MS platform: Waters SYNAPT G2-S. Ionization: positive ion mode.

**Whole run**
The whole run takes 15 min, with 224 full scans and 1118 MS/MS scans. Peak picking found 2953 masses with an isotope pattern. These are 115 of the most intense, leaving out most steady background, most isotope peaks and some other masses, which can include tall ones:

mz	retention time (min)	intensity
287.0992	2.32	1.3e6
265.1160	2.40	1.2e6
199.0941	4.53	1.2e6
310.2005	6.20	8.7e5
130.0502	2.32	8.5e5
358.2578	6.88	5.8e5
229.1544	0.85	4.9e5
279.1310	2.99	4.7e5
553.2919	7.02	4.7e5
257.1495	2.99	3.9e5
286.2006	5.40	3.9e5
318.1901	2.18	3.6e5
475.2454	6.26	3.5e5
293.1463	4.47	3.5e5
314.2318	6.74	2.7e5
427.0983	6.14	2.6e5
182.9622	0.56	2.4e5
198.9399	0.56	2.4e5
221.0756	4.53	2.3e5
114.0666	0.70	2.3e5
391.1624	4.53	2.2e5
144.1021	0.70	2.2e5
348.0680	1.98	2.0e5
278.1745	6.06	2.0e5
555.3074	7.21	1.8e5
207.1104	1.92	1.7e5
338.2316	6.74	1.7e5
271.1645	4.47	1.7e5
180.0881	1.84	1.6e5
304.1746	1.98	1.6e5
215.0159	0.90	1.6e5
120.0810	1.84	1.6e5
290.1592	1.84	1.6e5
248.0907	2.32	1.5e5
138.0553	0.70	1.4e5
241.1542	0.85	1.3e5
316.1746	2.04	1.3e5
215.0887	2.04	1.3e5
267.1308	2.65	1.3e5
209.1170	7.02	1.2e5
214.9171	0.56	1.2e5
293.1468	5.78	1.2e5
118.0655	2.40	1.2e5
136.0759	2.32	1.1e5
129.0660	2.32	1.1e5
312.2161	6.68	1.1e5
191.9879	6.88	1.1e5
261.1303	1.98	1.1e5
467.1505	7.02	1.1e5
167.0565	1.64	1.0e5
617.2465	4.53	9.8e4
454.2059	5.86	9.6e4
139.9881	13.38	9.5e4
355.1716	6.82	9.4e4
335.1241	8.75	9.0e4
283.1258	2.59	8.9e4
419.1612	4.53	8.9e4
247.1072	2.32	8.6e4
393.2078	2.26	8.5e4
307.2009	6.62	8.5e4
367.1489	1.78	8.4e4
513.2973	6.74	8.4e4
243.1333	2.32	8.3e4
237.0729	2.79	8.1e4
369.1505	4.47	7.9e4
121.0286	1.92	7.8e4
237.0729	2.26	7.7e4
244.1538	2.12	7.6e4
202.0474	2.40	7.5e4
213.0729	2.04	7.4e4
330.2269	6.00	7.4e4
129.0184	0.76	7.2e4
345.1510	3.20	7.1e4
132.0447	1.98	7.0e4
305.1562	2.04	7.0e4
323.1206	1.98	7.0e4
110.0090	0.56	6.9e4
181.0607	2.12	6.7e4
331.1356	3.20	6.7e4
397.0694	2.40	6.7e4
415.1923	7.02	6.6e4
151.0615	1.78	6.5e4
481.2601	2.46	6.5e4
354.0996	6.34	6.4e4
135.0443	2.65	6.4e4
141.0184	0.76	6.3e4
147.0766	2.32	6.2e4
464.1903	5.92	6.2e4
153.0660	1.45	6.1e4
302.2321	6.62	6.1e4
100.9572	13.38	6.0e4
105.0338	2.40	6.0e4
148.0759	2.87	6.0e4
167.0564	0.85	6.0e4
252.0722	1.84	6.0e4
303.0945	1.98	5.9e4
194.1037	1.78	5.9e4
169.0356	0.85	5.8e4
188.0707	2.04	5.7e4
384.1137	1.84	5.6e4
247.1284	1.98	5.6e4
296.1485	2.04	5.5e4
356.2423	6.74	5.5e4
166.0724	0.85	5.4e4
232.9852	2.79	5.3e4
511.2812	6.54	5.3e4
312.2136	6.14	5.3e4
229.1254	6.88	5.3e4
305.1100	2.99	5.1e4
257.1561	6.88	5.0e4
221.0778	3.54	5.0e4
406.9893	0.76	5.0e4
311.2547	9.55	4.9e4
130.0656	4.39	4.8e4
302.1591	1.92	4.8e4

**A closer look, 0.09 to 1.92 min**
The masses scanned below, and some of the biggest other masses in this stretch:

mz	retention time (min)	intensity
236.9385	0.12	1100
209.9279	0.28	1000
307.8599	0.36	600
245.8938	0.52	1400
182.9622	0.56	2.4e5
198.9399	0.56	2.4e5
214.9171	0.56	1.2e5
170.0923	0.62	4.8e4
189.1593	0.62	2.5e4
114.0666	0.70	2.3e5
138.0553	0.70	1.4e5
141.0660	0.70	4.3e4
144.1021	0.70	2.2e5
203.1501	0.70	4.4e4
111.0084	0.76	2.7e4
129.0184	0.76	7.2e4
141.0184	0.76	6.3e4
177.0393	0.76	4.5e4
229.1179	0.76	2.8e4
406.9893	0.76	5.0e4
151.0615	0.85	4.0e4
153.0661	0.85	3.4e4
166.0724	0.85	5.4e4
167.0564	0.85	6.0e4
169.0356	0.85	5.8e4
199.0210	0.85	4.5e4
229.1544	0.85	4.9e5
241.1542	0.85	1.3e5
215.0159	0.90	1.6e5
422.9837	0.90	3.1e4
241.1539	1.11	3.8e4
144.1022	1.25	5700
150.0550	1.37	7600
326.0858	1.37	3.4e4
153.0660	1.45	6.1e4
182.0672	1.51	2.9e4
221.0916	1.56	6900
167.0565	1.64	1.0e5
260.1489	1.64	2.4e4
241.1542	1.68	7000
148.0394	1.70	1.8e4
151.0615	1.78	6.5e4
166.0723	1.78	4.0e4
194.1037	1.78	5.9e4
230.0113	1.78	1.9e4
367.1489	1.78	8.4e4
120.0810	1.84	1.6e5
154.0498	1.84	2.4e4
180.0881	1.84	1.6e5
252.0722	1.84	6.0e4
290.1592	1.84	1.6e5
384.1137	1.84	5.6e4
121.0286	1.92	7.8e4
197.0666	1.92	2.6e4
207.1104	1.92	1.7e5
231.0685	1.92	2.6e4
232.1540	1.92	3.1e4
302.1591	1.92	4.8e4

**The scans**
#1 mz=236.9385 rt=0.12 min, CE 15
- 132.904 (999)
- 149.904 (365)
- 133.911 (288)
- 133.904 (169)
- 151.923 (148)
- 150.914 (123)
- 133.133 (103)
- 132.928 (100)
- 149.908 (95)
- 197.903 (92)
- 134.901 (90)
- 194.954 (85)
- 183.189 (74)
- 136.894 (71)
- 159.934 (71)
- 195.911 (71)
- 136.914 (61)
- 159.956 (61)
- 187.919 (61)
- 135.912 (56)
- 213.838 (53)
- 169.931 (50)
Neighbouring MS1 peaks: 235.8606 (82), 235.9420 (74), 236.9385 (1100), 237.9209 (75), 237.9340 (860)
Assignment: Likely inorganic or metal-containing ion.

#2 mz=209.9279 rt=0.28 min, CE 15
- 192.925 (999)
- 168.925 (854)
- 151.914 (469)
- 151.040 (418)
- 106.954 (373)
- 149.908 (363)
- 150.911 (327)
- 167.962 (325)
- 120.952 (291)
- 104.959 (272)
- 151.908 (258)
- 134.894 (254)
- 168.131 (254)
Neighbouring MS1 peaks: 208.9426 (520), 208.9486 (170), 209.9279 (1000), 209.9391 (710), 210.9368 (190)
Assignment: Likely inorganic or metal-containing ion. A better scan would help confirm this. The spectrum may be mixed.

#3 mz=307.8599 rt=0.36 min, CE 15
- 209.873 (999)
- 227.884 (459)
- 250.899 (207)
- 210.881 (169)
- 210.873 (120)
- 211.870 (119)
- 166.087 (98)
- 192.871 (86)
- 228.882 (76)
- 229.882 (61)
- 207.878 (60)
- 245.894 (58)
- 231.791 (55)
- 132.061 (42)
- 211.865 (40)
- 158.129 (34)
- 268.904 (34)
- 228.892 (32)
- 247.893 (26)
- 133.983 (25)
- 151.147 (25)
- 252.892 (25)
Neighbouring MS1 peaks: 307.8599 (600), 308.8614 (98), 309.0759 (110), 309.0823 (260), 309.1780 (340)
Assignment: Likely inorganic or metal-containing ion.

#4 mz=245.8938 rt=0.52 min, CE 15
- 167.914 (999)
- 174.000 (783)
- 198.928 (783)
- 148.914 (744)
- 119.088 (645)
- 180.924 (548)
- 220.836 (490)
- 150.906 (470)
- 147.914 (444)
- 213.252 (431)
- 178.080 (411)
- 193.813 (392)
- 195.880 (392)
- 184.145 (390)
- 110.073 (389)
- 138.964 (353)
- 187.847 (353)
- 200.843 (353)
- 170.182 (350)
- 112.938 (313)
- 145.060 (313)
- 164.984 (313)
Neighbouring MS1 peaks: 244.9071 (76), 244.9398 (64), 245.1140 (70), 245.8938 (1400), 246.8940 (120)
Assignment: Likely inorganic or metal-containing ion. A better scan would help confirm this.

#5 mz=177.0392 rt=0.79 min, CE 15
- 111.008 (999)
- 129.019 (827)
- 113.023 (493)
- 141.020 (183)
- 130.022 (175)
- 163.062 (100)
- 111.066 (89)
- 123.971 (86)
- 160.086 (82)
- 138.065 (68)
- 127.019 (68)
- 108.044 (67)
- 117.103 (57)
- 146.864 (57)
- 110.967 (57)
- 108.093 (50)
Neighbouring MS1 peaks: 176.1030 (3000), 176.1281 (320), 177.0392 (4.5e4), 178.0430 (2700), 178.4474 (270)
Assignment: Ion formula C6H9O6+; adduct and structure open.
Peak assignments: 111.008 = C5H3O3+; 113.023 = C5H5O3+ (CH2O2 + H2O lost); 129.019 = C5H5O4+ (CH4O2 lost)
Structure candidates for C6H8O6 [M+H]+, most likely first: 44% Ascorbic acid, O=C1OC(C(O)CO)C(O)=C1O; 10% 5-(1,2-dihydroxyethyl)-3-hydroxyoxolane-2,4-dione, O=C1OC(C(O)CO)C(=O)C1O; 46% none of these

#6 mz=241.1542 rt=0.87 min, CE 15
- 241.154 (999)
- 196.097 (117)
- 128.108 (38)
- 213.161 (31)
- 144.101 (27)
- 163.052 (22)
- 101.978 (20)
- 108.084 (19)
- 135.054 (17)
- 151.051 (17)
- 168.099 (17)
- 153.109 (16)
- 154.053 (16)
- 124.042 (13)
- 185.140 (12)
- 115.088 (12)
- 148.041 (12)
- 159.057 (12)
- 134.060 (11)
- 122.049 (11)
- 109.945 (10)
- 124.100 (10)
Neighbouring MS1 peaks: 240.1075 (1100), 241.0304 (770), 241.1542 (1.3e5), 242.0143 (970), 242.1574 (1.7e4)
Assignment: Ion formula C12H21N2O3+; adduct and structure open. A better scan would help confirm this.
Peak assignments: 115.088 = C5H11N2O+; 128.108 = C7H14NO+; 144.101 = C7H14NO2+ (C5H7NO lost); 196.097 = C10H14NO3+ (C2H7N lost); 213.161 = C11H21N2O2+ (CO lost); 241.154 = precursor

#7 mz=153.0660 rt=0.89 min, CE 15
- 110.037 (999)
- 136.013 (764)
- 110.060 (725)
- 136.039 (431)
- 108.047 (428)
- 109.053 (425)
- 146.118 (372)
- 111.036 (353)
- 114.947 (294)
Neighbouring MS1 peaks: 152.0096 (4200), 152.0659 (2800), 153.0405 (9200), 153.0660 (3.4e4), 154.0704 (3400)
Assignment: Ion formula C7H9N2O2+; adduct and structure open.
Peak assignments: 110.060 = C6H8NO+ (HNCO lost); 136.039 = C7H6NO2+ (NH3 lost)
Structure candidates for C7H8N2O2 [M+H]+, most likely first: 26% N1-Methyl-2-pyridone-5-carboxamide, Cn1cc(C(N)=O)ccc1=O; 74% none of these

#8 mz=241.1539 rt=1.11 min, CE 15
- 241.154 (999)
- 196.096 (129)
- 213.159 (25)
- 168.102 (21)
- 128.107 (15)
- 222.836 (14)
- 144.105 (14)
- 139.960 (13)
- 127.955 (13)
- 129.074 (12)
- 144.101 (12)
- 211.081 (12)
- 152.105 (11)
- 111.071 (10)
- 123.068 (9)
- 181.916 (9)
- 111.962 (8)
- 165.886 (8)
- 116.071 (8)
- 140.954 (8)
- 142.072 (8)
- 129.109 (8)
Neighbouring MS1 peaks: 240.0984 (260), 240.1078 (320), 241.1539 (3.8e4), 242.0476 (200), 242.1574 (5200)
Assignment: Ion formula probably C12H21N2O3+. A better scan would help confirm this.
Peak assignments: 116.071 = C5H10NO2+; 128.107 = C7H14NO+; 144.101 = C7H14NO2+ (C5H7NO lost); 168.102 = C9H14NO2+ (C3H7NO lost); 196.096 = C10H14NO3+ (C2H7N lost); 213.159 = C11H21N2O2+ (CO lost); 241.154 = precursor

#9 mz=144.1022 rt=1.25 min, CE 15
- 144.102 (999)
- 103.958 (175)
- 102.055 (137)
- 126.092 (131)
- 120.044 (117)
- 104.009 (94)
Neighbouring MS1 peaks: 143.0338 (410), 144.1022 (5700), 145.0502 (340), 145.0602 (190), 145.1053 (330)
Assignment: Ion formula probably C7H14NO2+.

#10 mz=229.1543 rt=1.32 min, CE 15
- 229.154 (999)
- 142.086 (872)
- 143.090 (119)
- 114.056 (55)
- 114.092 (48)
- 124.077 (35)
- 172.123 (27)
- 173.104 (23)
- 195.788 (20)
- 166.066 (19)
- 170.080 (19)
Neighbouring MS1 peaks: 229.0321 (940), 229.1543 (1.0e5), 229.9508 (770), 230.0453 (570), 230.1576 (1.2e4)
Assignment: [M]+ of C11H21N2O3; best candidate, uncertain: Tmap, CC(C(=O)N1CCCC1C(=O)[O-])[N+](C)(C)C.
Peak assignments: 114.056 = C5H8NO2+; 114.092 = C6H12NO+; 124.077 = C7H10NO+; 142.086 = C7H12NO2+ (C4H9NO lost); 229.154 = precursor
Structure candidates, most likely first: 66% Tmap, CC(C(=O)N1CCCC1C(=O)[O-])[N+](C)(C)C as [M]+; 3% C[N+](C)(C)CCC(=O)N1CCCC1C(=O)O as [M]+ (in silico); 31% none of these

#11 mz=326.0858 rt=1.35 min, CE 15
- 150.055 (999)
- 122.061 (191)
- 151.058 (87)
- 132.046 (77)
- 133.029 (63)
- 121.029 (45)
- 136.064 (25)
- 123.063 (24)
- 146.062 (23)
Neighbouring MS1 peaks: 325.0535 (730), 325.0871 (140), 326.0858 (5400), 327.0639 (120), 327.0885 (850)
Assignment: Likely formula C14H15NO8 ([M+H]+, ion C14H16NO8+).
Peak assignments: 121.029 = C7H5O2+; 122.061 = C7H8NO+; 132.046 = C8H6NO+; 133.029 = C8H5O2+; 150.055 = C8H8NO2+

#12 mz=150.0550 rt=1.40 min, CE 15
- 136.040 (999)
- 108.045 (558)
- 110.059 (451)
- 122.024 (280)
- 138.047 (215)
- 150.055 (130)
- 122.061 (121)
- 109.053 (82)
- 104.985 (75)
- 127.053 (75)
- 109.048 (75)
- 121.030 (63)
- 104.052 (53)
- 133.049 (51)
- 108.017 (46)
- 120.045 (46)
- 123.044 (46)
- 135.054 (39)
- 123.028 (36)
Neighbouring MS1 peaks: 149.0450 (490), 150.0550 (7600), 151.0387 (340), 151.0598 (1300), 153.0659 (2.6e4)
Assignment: Elutes with scan 11, which has this ion among its fragments, so it may be a piece formed before the scan. From this scan alone: Ion formula C8H8NO2+; adduct and structure open.
Peak assignments: 108.045 = C6H6NO+ (C2H2O lost); 120.045 = C7H6NO+ (CH2O lost); 121.030 = C7H5O2+ (CH3N lost); 122.024 = C6H4NO2+ (C2H4 lost); 122.061 = C7H8NO+ (CO lost); 123.044 = C7H7O2+ (HCN lost); 136.040 = C7H6NO2+ (CH2 lost); 150.055 = precursor

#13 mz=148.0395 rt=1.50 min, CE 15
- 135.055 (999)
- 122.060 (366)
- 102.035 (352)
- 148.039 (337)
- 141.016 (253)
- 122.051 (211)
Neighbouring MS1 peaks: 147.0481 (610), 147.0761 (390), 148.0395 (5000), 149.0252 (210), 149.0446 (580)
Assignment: Ion formula probably C8H6NO2+. Possibly formed in the source. Some main peaks are unassigned, so the spectrum may be mixed.

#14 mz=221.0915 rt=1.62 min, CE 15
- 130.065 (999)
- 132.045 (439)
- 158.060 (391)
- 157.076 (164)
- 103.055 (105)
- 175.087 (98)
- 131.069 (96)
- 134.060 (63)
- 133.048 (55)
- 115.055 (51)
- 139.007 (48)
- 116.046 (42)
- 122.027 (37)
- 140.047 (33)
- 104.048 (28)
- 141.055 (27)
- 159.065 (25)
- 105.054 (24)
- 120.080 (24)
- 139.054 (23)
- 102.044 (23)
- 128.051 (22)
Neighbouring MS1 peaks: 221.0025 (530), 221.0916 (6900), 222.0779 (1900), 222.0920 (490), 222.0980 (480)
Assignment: Likely formula C11H12N2O3 ([M+H]+, ion C11H13N2O3+). Likely class: Indoles and derivatives.
Peak assignments: 103.055 = C8H7+; 115.055 = C9H7+; 130.065 = C9H8N+ (C2H5NO3 lost); 132.045 = C8H6NO+ (C3H7NO2 lost); 134.060 = C8H8NO+ (C3H5NO2 lost); 157.076 = C10H9N2+ (CH2O2 + H2O lost); 158.060 = C10H8NO+ (CH5NO2 lost); 175.087 = C10H11N2O+ (CH2O2 lost)
Structure candidates for C11H12N2O3 [M+H]+, most likely first: 39% Oxindolylalanine, NC(CC1C(=O)Nc2ccccc21)C(=O)O; 5% 2-amino-3-(3-hydroxyindol-3-yl)propanoic acid, NC(CC1(O)C=Nc2ccccc21)C(=O)O; 4% 2-(3-amino-2-oxo-3,4-dihydro-1H-quinolin-4-yl)acetic acid, NC1C(=O)Nc2ccccc2C1CC(=O)O; 3% NC1CC2(O)C(O)c3ccccc3N2C1=O (in silico); 49% none of these

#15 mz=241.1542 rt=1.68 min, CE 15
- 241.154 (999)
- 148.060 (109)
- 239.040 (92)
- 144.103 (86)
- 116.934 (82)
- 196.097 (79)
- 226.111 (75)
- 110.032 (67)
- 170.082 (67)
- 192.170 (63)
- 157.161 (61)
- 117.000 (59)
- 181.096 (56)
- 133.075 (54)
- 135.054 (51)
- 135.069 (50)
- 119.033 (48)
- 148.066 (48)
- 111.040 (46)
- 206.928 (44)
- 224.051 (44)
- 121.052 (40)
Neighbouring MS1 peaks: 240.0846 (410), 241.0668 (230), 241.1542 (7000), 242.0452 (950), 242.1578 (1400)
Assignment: Ion formula probably C12H21N2O3+. The call may need more than this one scan.

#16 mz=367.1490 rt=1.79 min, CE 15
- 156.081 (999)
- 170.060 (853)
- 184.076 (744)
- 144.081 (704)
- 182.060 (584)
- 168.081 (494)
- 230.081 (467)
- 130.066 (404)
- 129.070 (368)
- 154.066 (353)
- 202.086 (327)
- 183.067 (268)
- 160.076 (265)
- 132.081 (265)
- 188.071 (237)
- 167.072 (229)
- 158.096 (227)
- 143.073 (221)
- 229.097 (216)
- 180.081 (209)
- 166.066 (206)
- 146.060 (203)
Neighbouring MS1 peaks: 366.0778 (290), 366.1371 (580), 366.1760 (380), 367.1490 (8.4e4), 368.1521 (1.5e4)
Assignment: Formula C17H22N2O7, ion [M+H]+. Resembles 1-beta-D-Glucopyranosyl-L-tryptophan (NC(Cc1cn(C2OC(CO)C(O)C(O)C2O)c2ccccc12)C(=O)O) but not peak for peak; possibly an isomer.
Peak assignments: 129.070 = C10H9+; 130.066 = C9H8N+; 132.081 = C9H10N+; 144.081 = C10H10N+; 146.060 = C9H8NO+; 156.081 = C11H10N+; 158.096 = C11H12N+; 160.076 = C10H10NO+; 166.066 = C12H8N+; 168.081 = C12H10N+; 170.060 = C11H8NO+; 180.081 = C13H10N+; 182.060 = C12H8NO+; 184.076 = C12H10NO+; 188.071 = C11H10NO2+; 202.086 = C12H12NO2+; 229.097 = C13H13N2O2+; 230.081 = C13H12NO3+

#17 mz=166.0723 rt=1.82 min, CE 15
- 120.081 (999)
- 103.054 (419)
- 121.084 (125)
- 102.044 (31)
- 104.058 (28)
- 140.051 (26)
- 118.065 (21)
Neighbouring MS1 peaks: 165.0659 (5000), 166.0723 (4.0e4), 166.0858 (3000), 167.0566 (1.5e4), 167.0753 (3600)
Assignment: Ion formula C6H8N5O+; adduct and structure open. A better scan would help confirm this. Some main peaks are unassigned, so the spectrum may be mixed.

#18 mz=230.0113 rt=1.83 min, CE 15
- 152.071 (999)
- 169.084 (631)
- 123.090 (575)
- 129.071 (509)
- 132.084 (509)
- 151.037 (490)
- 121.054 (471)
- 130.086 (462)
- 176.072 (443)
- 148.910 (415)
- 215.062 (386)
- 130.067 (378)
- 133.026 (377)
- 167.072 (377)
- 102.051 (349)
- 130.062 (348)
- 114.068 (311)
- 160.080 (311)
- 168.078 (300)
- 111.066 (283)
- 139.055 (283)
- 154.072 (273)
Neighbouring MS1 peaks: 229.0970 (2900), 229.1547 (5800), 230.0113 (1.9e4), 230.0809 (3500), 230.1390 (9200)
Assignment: No confident formula. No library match.

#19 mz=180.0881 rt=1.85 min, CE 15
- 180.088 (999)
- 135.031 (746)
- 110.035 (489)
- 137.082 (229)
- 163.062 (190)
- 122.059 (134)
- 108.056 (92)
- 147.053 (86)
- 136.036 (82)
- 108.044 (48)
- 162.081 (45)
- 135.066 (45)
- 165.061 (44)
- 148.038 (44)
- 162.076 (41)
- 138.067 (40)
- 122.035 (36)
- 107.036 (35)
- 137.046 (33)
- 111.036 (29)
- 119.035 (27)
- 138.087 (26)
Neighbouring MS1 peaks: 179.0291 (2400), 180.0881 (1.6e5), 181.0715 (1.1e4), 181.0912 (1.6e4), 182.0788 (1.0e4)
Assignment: Likely formula C7H9N5O ([M+H]+, ion C7H10N5O+).
Peak assignments: 107.036 = C4H3N4+ (C3H7NO lost); 108.056 = C5H6N3+ (C2H4N2O lost); 110.035 = C4H4N3O+ (C3H6N2 lost); 122.035 = C5H4N3O+ (C2H6N2 lost); 135.031 = C5H3N4O+ (C2H7N lost); 135.066 = C6H7N4+ (CH3NO lost); 137.046 = C5H5N4O+ (C2H5N lost); 137.082 = C6H9N4+ (HNCO lost); 138.067 = C6H8N3O+ (CH2N2 lost); 163.062 = C7H7N4O+ (NH3 lost)
Structure candidates for C7H9N5O [M+H]+, most likely first: 32% CN(C)c1nc2nc[nH]c2c(=O)[nH]1; 68% none of these

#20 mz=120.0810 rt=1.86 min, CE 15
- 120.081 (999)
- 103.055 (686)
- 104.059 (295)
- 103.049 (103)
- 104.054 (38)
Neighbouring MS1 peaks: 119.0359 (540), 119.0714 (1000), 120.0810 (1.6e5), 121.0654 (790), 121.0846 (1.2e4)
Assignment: Ion formula C8H10N+; adduct and structure open.
Peak assignments: 103.055 = C8H7+ (NH3 lost); 120.081 = precursor

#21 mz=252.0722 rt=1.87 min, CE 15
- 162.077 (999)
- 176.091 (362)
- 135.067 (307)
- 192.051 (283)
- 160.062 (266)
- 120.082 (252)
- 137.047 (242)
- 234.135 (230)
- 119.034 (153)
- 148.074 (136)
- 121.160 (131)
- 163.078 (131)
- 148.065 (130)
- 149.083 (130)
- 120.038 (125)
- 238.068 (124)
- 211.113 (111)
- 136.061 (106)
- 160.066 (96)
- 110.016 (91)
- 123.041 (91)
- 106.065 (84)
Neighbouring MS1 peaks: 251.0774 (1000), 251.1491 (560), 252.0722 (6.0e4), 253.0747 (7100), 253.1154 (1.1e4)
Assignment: Ion formula probably C9H10N5O4+.
Peak assignments: 106.065 = C7H8N+; 119.034 = C4H7O4+; 135.067 = C6H7N4+; 149.083 = C7H9N4+; 160.062 = C7H6N5+ (C2H4O4 lost); 162.077 = C7H8N5+ (C2H2O4 lost); 192.051 = C7H6N5O2+ (C2H4O2 lost)
Structure candidates for C9H9N5O4 [M+H]+, most likely first: 38% 2-(9H-purin-6-ylamino)butanedioic acid, O=C(O)CC(Nc1ncnc2[nH]cnc12)C(=O)O; 62% none of these

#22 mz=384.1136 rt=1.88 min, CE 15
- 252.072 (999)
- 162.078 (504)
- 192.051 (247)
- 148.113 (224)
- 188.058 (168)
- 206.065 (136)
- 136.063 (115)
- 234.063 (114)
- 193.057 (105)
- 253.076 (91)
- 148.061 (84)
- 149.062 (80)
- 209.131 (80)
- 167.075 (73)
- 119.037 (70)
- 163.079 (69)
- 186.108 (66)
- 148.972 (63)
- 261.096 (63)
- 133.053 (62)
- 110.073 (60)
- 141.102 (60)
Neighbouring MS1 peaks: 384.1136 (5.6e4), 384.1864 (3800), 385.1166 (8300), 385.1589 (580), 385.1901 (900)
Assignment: [M+H]+ of C14H17N5O8, probably S-N6-succinyladenosine, O=C(O)CC(Nc1ncnc2c1ncn2C1OC(CO)C(O)C1O)C(=O)O. Likely class: Purine nucleosides.
Peak assignments: 136.063 = C5H6N5+ protonated adenine; 141.102 = C7H13N2O+; 148.113 = C10H14N+; 188.058 = C8H6N5O+; 206.065 = C7H12NO6+; 234.063 = C9H8N5O3+; 252.072 = C9H10N5O4+
Structure candidates for C14H17N5O8 [M+H]+, most likely first: 80% S-N6-succinyladenosine, O=C(O)CC(Nc1ncnc2c1ncn2C1OC(CO)C(O)C1O)C(=O)O; 3% O=C(O)CN(CC(=O)O)c1ncnc2c1ncn2C1OC(CO)C(O)C1O; 17% none of these

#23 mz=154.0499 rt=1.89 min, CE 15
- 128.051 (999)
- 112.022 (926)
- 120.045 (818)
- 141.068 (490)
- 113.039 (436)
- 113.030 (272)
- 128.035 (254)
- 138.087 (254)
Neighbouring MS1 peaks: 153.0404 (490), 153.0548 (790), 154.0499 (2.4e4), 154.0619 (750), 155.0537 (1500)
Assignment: Ion formula probably C7H8NO3+. A better scan would help confirm this. Some main peaks are unassigned, so the spectrum may be mixed.

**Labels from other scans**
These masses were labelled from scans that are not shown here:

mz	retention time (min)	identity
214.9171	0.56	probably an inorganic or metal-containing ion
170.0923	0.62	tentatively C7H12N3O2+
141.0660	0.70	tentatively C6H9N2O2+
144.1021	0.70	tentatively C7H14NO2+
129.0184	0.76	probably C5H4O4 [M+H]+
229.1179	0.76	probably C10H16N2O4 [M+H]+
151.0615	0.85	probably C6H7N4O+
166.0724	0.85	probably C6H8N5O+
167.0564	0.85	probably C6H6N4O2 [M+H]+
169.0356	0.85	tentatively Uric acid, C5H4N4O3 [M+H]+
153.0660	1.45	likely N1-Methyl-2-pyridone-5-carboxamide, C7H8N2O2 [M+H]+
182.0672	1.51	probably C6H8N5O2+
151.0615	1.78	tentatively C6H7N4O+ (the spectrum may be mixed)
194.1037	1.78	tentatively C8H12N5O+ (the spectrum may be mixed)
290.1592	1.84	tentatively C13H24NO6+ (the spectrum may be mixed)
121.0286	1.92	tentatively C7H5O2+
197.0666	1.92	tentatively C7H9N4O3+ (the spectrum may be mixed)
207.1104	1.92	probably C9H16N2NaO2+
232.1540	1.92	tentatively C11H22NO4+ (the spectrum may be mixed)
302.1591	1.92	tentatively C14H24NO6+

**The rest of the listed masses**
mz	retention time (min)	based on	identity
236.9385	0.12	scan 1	probably an inorganic or metal-containing ion
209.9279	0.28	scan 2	probably an inorganic or metal-containing ion
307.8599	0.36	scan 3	probably an inorganic or metal-containing ion
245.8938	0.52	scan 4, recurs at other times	probably an inorganic or metal-containing ion (perhaps background, or a peak's tail)
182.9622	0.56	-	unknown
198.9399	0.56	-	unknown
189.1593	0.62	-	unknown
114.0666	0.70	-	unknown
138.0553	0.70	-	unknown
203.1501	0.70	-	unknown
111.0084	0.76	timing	probably [M+H-H2O]+ of the molecule that gives 129.0184 (C5H4O4)
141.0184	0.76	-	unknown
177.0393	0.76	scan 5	C6H9O6+
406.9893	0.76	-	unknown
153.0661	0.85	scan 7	C7H9N2O2+
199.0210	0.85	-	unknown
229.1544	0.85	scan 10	tentatively Tmap, C11H21N2O3 [M]+
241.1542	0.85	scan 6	probably C12H21N2O3+
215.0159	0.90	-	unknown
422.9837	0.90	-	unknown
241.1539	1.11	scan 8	tentatively C12H21N2O3+
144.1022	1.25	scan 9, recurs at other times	tentatively C7H14NO2+ (perhaps background, or a peak's tail)
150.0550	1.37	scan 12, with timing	C8H8NO2+, probably an in-source fragment of the molecule that gives 326.0858 (C14H15NO8)
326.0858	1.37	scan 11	probably C14H15NO8 [M+H]+
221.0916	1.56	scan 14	probably C11H12N2O3 [M+H]+
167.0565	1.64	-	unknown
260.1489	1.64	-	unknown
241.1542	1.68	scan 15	tentatively C12H21N2O3+
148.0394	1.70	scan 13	tentatively C8H6NO2+ (the spectrum may be mixed)
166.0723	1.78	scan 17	probably C6H8N5O+ (the spectrum may be mixed)
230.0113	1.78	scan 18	unknown
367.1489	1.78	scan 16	tentatively 1-beta-D-Glucopyranosyl-L-tryptophan or an isomer, C17H22N2O7 [M+H]+
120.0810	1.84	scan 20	C8H10N+
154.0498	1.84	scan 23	tentatively C7H8NO3+ (the spectrum may be mixed)
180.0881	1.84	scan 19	probably C7H9N5O [M+H]+
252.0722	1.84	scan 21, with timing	C9H10N5O4+, probably an in-source fragment of the molecule that gives 384.1137 (likely S-N6-succinyladenosine)
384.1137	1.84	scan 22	likely S-N6-succinyladenosine, C14H17N5O8 [M+H]+
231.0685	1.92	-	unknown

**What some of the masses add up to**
- At 0.76 min, 2 masses probably come from one molecule, C5H4O4: 129.0184 [M+H]+ and 111.0084 [M+H-H2O]+.
- At 1.37 min, 2 masses probably come from one molecule, C14H15NO8: 326.0858 [M+H]+ and 150.0550 fragment.
- At 1.84 min, 2 masses probably come from one molecule, likely S-N6-succinyladenosine (C14H17N5O8): 384.1137 [M+H]+ and 252.0722 fragment.